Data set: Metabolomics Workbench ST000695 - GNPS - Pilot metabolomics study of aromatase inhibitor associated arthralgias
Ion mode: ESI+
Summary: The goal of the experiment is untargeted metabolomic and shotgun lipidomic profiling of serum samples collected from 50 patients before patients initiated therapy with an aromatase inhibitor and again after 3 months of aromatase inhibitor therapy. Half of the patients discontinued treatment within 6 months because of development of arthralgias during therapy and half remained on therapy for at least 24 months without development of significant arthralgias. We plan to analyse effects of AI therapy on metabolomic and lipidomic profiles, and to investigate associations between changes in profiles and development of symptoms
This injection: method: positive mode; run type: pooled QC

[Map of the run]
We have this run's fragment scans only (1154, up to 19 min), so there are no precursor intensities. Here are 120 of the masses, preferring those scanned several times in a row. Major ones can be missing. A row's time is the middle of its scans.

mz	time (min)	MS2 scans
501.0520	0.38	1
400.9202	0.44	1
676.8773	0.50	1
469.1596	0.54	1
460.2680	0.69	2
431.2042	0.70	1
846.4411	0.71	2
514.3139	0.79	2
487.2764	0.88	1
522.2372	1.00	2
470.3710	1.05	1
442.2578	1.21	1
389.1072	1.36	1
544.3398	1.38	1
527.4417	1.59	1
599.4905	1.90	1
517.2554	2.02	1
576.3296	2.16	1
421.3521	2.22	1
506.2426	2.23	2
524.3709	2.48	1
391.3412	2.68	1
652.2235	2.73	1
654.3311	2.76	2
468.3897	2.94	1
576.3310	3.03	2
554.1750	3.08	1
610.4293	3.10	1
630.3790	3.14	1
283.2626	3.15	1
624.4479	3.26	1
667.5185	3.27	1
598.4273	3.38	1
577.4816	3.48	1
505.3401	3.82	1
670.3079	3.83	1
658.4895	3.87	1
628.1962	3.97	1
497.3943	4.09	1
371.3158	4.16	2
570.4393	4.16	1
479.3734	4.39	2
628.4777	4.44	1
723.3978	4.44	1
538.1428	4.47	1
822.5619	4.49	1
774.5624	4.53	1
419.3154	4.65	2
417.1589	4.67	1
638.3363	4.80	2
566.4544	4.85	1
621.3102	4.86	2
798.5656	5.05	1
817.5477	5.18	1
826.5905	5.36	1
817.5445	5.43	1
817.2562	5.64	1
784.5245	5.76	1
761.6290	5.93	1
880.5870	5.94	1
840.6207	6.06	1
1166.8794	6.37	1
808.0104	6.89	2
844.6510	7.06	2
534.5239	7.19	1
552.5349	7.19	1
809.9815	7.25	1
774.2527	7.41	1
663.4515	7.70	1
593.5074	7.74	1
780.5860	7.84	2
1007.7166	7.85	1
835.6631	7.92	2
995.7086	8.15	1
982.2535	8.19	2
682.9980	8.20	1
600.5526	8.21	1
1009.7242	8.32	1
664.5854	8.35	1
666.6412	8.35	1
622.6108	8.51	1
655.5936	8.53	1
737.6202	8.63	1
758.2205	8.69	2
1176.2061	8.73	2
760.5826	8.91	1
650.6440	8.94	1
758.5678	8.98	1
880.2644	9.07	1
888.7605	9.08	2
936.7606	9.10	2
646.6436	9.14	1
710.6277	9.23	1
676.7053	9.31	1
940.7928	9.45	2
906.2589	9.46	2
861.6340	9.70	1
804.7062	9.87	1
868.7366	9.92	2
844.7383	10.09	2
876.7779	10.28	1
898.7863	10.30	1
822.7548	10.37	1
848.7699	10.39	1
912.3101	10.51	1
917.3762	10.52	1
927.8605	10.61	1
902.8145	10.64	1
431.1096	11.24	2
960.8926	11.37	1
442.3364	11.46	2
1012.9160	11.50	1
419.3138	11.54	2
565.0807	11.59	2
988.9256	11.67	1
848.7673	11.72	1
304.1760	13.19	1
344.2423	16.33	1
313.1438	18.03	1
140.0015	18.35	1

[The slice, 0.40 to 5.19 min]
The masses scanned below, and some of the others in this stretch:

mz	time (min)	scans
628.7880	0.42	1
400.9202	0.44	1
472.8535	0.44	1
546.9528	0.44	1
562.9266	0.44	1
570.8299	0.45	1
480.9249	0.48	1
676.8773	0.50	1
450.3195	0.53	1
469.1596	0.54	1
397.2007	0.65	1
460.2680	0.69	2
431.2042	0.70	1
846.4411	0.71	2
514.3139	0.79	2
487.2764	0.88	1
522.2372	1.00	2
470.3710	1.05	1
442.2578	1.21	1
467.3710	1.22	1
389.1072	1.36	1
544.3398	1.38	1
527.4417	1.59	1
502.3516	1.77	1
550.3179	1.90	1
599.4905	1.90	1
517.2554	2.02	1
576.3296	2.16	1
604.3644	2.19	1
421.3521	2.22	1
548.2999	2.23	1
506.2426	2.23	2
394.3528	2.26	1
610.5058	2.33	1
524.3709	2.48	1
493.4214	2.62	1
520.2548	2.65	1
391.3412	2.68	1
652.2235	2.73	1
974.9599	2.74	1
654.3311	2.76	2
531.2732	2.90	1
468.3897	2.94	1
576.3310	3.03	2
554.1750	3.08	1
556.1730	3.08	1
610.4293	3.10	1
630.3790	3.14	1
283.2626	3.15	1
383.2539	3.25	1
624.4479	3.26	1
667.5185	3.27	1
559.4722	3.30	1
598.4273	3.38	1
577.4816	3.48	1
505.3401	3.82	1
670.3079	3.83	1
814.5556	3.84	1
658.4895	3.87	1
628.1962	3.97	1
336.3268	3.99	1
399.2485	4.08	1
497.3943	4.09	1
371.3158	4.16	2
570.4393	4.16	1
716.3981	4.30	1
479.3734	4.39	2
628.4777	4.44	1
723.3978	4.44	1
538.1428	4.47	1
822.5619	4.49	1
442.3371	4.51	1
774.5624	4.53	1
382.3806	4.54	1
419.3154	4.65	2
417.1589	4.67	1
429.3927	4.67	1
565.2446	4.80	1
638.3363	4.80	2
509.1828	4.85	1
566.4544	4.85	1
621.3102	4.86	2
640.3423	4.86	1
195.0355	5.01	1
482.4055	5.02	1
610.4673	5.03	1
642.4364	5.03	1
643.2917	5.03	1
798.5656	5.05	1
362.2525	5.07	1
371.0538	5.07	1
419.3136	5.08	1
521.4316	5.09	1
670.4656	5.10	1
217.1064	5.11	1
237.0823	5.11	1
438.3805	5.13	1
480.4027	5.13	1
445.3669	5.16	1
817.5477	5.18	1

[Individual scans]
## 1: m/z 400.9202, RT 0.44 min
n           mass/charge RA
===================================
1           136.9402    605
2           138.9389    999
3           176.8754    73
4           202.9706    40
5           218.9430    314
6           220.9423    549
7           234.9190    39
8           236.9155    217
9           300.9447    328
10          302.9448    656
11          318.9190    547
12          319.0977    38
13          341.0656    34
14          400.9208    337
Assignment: Reads as inorganic or metal-containing ion.

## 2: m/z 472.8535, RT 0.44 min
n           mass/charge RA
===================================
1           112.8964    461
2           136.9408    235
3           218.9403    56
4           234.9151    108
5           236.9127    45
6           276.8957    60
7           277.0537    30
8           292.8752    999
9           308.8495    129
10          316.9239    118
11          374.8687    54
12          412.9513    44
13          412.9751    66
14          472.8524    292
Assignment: Reads as inorganic or metal-containing ion.

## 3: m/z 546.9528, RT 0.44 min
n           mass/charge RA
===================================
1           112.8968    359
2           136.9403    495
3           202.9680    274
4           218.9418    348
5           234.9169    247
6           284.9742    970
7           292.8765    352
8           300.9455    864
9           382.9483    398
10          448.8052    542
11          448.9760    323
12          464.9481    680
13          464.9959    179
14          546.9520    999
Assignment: Reads as inorganic or metal-containing ion.

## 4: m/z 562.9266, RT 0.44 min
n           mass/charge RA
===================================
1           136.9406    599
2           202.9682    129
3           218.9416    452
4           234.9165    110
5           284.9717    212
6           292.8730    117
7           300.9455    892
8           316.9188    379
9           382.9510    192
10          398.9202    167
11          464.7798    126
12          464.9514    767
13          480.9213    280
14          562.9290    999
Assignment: Reads as inorganic or metal-containing ion.

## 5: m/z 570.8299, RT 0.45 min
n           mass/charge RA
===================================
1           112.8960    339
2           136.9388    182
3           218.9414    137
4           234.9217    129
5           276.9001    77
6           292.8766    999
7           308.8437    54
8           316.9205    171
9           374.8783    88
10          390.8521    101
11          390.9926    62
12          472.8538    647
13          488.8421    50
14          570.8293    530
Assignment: Reads as inorganic or metal-containing ion.

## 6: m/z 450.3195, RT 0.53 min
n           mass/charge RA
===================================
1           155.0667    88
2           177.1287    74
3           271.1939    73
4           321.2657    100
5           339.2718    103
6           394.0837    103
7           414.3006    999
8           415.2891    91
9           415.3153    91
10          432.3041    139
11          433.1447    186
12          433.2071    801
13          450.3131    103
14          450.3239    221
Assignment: [M+H]+ of C26H43NO5; best candidate, uncertain: glycodeoxycholic acid, CC(CCC(=O)NCC(=O)O)C1CCC2C3CCC4CC(O)CCC4(C)C3CC(O)C12C.

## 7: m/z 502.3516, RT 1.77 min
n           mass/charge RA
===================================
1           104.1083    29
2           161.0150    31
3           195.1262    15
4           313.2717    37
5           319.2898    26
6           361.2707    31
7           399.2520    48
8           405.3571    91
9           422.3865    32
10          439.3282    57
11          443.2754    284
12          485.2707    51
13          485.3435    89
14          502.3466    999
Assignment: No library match. No confident formula. Losses from the precursor: HPO3 to 422.3865. Low-mass fragments fit 104.1083 C5H14NO+.

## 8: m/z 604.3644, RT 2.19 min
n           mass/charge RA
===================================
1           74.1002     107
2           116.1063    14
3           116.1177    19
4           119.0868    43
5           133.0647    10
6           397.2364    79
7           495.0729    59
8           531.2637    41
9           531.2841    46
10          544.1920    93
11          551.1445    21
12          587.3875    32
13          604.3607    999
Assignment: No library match. No confident formula. Low-mass fragments fit 119.0868 C9H11+, 116.1177 C5H14N3+.

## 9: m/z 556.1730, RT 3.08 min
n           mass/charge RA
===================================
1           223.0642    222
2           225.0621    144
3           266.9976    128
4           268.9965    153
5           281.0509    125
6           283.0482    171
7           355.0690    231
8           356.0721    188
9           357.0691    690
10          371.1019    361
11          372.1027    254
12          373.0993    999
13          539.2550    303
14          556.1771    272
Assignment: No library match. Formula candidates: C27H30N3O8S+ 0.08.

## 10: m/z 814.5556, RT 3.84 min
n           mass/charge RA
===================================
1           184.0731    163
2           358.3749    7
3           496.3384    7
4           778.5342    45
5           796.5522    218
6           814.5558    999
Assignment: Best ion formula, uncertain: C44H81NO10P+.
Fragment ions: m/z 184.0731 C5H15NO4P+; m/z 796.5522 C44H79NO9P+ (H2O lost); m/z 814.5558 precursor

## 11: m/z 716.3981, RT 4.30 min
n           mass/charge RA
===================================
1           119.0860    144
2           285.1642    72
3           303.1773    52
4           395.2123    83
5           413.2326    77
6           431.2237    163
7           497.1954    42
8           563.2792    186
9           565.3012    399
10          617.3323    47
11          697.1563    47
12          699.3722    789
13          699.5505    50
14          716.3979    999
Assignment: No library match. No confident formula. Losses from the precursor: NH3 to 699.3722. Low-mass fragments fit 119.0860 C9H11+.

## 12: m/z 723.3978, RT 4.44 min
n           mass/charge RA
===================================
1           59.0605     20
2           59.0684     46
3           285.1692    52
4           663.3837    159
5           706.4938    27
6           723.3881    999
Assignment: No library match. No confident formula. Losses from the precursor: C2H4O2 to 663.3837. Low-mass fragments fit 59.0605 C2H7N2+.

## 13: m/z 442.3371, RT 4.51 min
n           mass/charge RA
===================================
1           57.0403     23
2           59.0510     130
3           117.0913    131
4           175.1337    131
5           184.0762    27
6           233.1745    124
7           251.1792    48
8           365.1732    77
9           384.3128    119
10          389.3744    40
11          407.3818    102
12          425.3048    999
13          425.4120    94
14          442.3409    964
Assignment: Best ion formula, uncertain: C21H48NO8+. A better scan would help confirm this.

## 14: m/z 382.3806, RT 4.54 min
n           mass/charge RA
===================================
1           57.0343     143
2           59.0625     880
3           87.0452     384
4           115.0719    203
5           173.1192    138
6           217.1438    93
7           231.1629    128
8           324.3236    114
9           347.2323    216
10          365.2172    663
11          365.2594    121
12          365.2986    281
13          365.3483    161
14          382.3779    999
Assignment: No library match. No confident formula. Low-mass fragments fit 87.0452 C4H7O2+, 57.0343 C3H5O+.

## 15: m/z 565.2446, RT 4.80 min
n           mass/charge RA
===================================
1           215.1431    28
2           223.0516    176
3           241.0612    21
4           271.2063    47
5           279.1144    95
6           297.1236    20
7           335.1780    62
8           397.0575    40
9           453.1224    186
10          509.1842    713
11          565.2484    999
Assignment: Best ion formula, uncertain: C29H43O7P2+.
Fragment ions: m/z 271.2063 C19H27O+; m/z 453.1224 C21H27O7P2+; m/z 509.1842 C25H35O7P2+ (C4H8 lost); m/z 565.2484 precursor

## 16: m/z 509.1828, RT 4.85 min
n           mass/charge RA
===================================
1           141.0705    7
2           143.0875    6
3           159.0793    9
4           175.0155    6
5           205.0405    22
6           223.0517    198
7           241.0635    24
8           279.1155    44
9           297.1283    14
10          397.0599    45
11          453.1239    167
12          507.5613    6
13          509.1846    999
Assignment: Reads as metal adduct ion.

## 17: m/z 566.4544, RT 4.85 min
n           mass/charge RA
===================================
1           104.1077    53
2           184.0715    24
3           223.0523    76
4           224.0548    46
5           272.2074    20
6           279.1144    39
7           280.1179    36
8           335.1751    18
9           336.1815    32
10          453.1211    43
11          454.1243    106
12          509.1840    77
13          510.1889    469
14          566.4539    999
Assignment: Best ion formula, uncertain: C30H65NO6P+.

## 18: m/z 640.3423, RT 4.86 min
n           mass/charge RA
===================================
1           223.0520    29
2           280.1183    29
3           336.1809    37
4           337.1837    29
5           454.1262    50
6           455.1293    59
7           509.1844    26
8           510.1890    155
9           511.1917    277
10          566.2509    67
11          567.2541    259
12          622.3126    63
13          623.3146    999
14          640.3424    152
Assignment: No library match. No confident formula.

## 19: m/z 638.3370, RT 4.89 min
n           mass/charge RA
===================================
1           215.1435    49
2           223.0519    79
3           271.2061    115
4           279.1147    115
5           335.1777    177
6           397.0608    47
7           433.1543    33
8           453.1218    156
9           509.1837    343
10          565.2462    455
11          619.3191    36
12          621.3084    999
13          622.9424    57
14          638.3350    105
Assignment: Best ion formula, uncertain: C33H54NO7P2+.
Fragment ions: m/z 215.1435 C15H19O+; m/z 223.0519 C11H12O3P+; m/z 271.2061 C19H27O+; m/z 397.0608 C17H19O7P2+; m/z 453.1218 C21H27O7P2+; m/z 509.1837 C25H35O7P2+; m/z 565.2462 C29H43O7P2+ (C4H11N lost); m/z 621.3084 C33H51O7P2+ (NH3 lost); m/z 638.3350 precursor
Possible structures for C33H50O7P2 [M+NH4]+ (probability): CC(C)(C)c1ccc(OP2OCC3(CO2)COP(=O)(Oc2ccc(C(C)(C)C)cc2C(C)(C)C)OC3)c(C(C)(C)C)c1: 0.39; something else: 0.61

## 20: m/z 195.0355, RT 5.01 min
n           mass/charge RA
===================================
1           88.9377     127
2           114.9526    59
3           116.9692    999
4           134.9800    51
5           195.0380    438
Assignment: Reads as inorganic or metal-containing ion.

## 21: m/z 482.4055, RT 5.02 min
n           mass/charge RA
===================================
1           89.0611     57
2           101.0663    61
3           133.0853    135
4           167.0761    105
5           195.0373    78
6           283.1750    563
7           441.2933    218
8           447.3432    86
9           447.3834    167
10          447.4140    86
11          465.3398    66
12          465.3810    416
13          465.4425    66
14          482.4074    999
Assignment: Likely formula C25H52O7 ([M+NH4]+, ion C25H56NO7+). A better scan would help confirm this.
Fragment ions: m/z 283.1750 C12H27O7+; m/z 465.3810 C25H53O7+ (NH3 lost); m/z 482.4074 precursor
Possible structures for C25H52O7 [M+NH4]+ (probability): CCCCCCCCCCCCCOCCOCCOCCOCCOCCOCCO: 0.16; CCCCCCCCCCCC(C)OCCOCCOCCOCCOCCOCCO (in silico): 0.07; something else: 0.77

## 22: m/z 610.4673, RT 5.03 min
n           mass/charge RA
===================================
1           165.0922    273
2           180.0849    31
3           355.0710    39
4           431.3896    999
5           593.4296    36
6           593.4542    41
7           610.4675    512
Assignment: Tentatively Cc1c(C)c2c(c(C)c1OC1OC(CO)C(O)C(O)C1O)CCC(C)(CCCC(C)CCCC(C)CCCC(C)C)O2 or a related isomer (C35H60O7, [M+NH4]+).
Fragment ions: m/z 165.0922 C10H13O2+; m/z 431.3896 C29H51O2+; m/z 610.4675 precursor

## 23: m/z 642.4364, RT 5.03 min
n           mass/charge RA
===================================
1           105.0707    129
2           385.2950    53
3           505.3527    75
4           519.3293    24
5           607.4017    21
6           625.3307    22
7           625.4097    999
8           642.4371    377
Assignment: Best ion formula, uncertain: C38H60NO7+.
Fragment ions: m/z 105.0707 C8H9+; m/z 385.2950 C22H41O5+; m/z 505.3527 C30H49O6+; m/z 625.4097 C38H57O7+ (NH3 lost); m/z 642.4371 precursor
Possible structures for C38H56O7 [M+NH4]+ (probability): CCCCCCCCCCCCCCCC(=O)OCC(O)C1OC(c2ccc(C)cc2)OC2COC(c3ccc(C)cc3)OC21 (in silico): 0.10; something else: 0.90

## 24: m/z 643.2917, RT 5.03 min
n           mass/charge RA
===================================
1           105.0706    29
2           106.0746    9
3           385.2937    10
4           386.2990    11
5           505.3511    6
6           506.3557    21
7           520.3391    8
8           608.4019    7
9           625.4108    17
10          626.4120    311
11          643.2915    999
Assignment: The ion is C33H50NaO7P2+. This ion alone may not settle the call.

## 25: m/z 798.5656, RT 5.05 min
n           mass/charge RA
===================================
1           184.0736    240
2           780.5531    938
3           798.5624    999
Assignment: Likely formula C44H80NO9P ([M+H]+, ion C44H81NO9P+). Class: Glycerophospholipids.
Fragment ions: m/z 184.0736 C5H15NO4P+; m/z 780.5531 C44H79NO8P+ (H2O lost); m/z 798.5624 precursor

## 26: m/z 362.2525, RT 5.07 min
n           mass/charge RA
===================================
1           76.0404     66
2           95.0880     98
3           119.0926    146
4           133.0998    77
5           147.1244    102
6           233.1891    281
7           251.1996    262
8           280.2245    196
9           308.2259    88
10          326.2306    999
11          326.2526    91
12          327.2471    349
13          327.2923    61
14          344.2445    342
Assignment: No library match. No confident formula. Losses from the precursor: H2O to 344.2445. Low-mass fragments fit 147.1244 C5H15N4O+, 76.0404 C2H6NO2+.

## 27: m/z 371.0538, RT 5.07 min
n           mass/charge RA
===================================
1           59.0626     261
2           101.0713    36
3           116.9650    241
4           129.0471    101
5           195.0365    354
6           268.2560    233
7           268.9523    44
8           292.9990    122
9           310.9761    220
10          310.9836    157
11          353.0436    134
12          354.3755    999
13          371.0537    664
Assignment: Reads as metal adduct ion. A better scan would help confirm this.

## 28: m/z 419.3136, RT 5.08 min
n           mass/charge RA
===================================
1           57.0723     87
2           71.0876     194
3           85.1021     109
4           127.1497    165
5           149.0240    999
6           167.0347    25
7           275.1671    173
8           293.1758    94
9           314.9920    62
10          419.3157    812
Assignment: Likely Diisononyl phthalate, CC(C)CCCCCCOC(=O)c1ccccc1C(=O)OCCCCCCC(C)C or a close isomer (C26H42O4, [M+H]+).
Fragment ions: m/z 85.1021 C6H13+; m/z 127.1497 C9H19+; m/z 149.0240 C8H5O3+; m/z 275.1671 C17H23O3+; m/z 293.1758 C17H25O4+; m/z 419.3157 precursor

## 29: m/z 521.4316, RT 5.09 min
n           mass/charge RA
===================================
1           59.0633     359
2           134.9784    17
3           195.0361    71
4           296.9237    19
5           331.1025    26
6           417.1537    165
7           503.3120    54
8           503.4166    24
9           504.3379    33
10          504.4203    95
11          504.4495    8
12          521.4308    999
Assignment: Best ion formula, uncertain: C31H57N2O4+. This ion alone may not settle the call.

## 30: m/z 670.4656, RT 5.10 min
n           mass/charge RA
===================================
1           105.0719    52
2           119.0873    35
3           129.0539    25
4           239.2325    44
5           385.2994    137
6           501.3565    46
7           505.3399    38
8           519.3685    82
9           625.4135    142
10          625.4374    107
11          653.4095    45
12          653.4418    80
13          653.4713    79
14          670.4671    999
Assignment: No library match. No confident formula. Losses from the precursor: NH3 to 653.4418, C2H7N to 625.4135.

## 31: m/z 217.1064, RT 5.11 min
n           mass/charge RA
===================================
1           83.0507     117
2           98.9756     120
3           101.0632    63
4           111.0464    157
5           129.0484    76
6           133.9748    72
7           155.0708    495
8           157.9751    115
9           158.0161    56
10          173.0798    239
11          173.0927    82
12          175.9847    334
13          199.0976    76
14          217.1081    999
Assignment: Best ion formula, uncertain: C10H17O5+. The call may need more than this one scan.

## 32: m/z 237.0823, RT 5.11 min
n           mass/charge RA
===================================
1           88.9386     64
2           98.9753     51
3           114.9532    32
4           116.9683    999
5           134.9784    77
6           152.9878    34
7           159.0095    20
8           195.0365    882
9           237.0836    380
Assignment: Reads as inorganic or metal-containing ion.

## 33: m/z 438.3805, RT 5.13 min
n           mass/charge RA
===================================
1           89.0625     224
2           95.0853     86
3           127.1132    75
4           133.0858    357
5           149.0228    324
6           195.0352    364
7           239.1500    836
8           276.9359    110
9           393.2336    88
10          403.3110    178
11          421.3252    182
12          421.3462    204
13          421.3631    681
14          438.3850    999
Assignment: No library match. No confident formula. Low-mass fragments fit 127.1132 C8H15O+, 95.0853 C7H11+.

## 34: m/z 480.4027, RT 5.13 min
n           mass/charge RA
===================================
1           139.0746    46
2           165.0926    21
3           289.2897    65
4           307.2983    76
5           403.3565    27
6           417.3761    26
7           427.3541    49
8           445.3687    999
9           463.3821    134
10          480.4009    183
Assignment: Likely formula C29H50O4 ([M+NH4]+, ion C29H54NO4+).
Fragment ions: m/z 289.2897 C21H37+; m/z 307.2983 C21H39O+; m/z 445.3687 C29H49O3+ (H2O + NH3 lost); m/z 463.3821 C29H51O4+ (NH3 lost); m/z 480.4009 precursor
Possible structures for C29H50O4 [M+NH4]+ (probability): Alpha-Tocospiro A, CC(=O)C1(O)C(C)=C(C)C(=O)C12CCC(C)(CCCC(C)CCCC(C)CCCC(C)C)O2: 0.19; CC1=C(C)C(=O)C2(CCC(C)(O)CCCC(C)CCCC(C)CCCC(C)C)OC2(C)C1=O: 0.12; CC(=O)C12OC(C)(CCCC(C)CCCC(C)CCCC(C)C)CCC1(O)C(=O)C(C)=C2C: 0.07; something else: 0.62

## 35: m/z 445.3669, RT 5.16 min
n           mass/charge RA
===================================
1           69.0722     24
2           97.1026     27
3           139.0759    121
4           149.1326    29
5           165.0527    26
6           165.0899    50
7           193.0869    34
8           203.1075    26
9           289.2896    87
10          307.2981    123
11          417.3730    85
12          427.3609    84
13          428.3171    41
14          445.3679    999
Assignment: The ion is C29H49O3+.
Fragment ions: m/z 97.1026 C7H13+; m/z 139.0759 C8H11O2+; m/z 149.1326 C11H17+; m/z 193.0869 C11H13O3+; m/z 203.1075 C13H15O2+; m/z 289.2896 C21H37+; m/z 417.3730 C28H49O2+ (CO lost); m/z 427.3609 C29H47O2+ (H2O lost); m/z 445.3679 precursor
Possible structures for C29H48O3 [M+H]+ (probability): CC(=CCC1=C(C)C(=O)C2(C)OC2(C)C1=O)CCCC(C)CCCC(C)CCCC(C)C: 0.07; Cc1c(C)c2c(c(C=O)c1O)CCC(C)(CCCC(C)CCCC(C)CCCC(C)C)O2: 0.04; something else: 0.89

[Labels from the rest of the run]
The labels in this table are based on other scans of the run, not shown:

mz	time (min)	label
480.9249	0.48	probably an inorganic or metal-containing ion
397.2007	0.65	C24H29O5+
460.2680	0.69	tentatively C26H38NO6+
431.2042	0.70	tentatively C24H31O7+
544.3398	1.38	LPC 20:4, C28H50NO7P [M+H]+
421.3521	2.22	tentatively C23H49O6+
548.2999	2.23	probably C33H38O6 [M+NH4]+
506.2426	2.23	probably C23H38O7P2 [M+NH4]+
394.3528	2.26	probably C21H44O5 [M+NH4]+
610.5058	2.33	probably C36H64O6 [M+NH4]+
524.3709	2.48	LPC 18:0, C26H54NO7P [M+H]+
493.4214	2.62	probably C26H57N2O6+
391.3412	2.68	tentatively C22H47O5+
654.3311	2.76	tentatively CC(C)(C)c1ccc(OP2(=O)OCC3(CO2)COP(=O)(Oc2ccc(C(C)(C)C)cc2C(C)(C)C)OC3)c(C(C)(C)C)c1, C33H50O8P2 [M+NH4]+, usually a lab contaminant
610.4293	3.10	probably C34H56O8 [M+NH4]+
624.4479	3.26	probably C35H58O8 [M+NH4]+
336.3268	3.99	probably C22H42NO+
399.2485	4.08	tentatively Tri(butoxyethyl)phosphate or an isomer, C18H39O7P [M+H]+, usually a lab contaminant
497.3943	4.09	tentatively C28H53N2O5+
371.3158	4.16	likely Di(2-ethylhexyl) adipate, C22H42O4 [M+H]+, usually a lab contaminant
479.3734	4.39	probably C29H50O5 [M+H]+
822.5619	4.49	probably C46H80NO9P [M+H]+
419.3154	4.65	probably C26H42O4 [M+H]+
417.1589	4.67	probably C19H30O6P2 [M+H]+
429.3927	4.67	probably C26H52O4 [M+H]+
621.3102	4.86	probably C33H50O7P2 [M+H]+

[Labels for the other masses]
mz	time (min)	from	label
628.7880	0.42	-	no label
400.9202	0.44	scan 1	probably an inorganic or metal-containing ion
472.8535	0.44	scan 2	probably an inorganic or metal-containing ion
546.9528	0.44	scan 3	probably an inorganic or metal-containing ion
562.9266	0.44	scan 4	probably an inorganic or metal-containing ion
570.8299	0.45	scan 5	probably an inorganic or metal-containing ion
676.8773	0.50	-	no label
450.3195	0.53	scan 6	tentatively glycodeoxycholic acid, C26H43NO5 [M+H]+
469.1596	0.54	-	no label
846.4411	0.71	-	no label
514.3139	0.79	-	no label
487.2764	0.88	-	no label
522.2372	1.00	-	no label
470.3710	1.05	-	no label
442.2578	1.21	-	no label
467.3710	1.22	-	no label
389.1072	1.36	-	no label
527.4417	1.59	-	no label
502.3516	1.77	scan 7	no label
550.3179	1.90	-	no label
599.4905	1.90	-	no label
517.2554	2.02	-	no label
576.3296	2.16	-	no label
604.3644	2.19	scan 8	no label
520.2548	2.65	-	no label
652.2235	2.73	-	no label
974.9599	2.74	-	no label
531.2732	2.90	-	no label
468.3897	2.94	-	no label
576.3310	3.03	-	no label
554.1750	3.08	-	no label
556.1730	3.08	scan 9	no label
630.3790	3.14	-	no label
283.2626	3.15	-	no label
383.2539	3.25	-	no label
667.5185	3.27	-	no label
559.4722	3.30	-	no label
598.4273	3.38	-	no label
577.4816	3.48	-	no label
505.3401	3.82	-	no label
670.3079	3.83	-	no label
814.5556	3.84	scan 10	tentatively C44H81NO10P+
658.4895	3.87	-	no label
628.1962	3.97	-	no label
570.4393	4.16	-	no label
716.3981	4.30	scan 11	no label
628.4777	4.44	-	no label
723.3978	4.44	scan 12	no label
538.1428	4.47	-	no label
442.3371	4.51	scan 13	tentatively C21H48NO8+
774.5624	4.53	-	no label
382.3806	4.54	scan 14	no label
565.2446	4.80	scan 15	tentatively C29H43O7P2+
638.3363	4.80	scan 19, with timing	probably [M+NH4]+ of the molecule that gives 621.3102 (C33H50O7P2)
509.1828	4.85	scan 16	probably a metal adduct ion
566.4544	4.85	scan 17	tentatively C30H65NO6P+
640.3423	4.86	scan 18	no label
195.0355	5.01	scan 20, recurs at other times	probably an inorganic or metal-containing ion (perhaps background, or a peak's tail)
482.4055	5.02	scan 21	probably C25H52O7 [M+NH4]+
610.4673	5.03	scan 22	tentatively Cc1c(C)c2c(c(C)c1OC1OC(CO)C(O)C(O)C1O)CCC(C)(CCCC(C)CCCC(C)CCCC(C)C)O2 or an isomer, C35H60O7 [M+NH4]+
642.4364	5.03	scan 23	tentatively C38H60NO7+
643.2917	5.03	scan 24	probably C33H50NaO7P2+
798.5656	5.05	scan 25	probably C44H80NO9P [M+H]+
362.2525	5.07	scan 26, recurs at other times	no label (perhaps background, or a peak's tail)
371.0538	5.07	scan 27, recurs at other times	probably a metal adduct ion (perhaps background, or a peak's tail)
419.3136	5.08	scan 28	likely Diisononyl phthalate or an isomer, C26H42O4 [M+H]+, usually a lab contaminant
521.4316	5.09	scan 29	tentatively C31H57N2O4+
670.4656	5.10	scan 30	no label
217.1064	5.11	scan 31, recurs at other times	tentatively C10H17O5+ (perhaps background, or a peak's tail)
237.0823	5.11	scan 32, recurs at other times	probably an inorganic or metal-containing ion (perhaps background, or a peak's tail)
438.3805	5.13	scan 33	no label
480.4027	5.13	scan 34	probably C29H50O4 [M+NH4]+
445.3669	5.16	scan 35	C29H49O3+
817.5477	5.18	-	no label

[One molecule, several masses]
- At 4.86 min, 2 masses probably come from one molecule, C33H50O7P2: 621.3102 [M+H]+ and 638.3363 [M+NH4]+.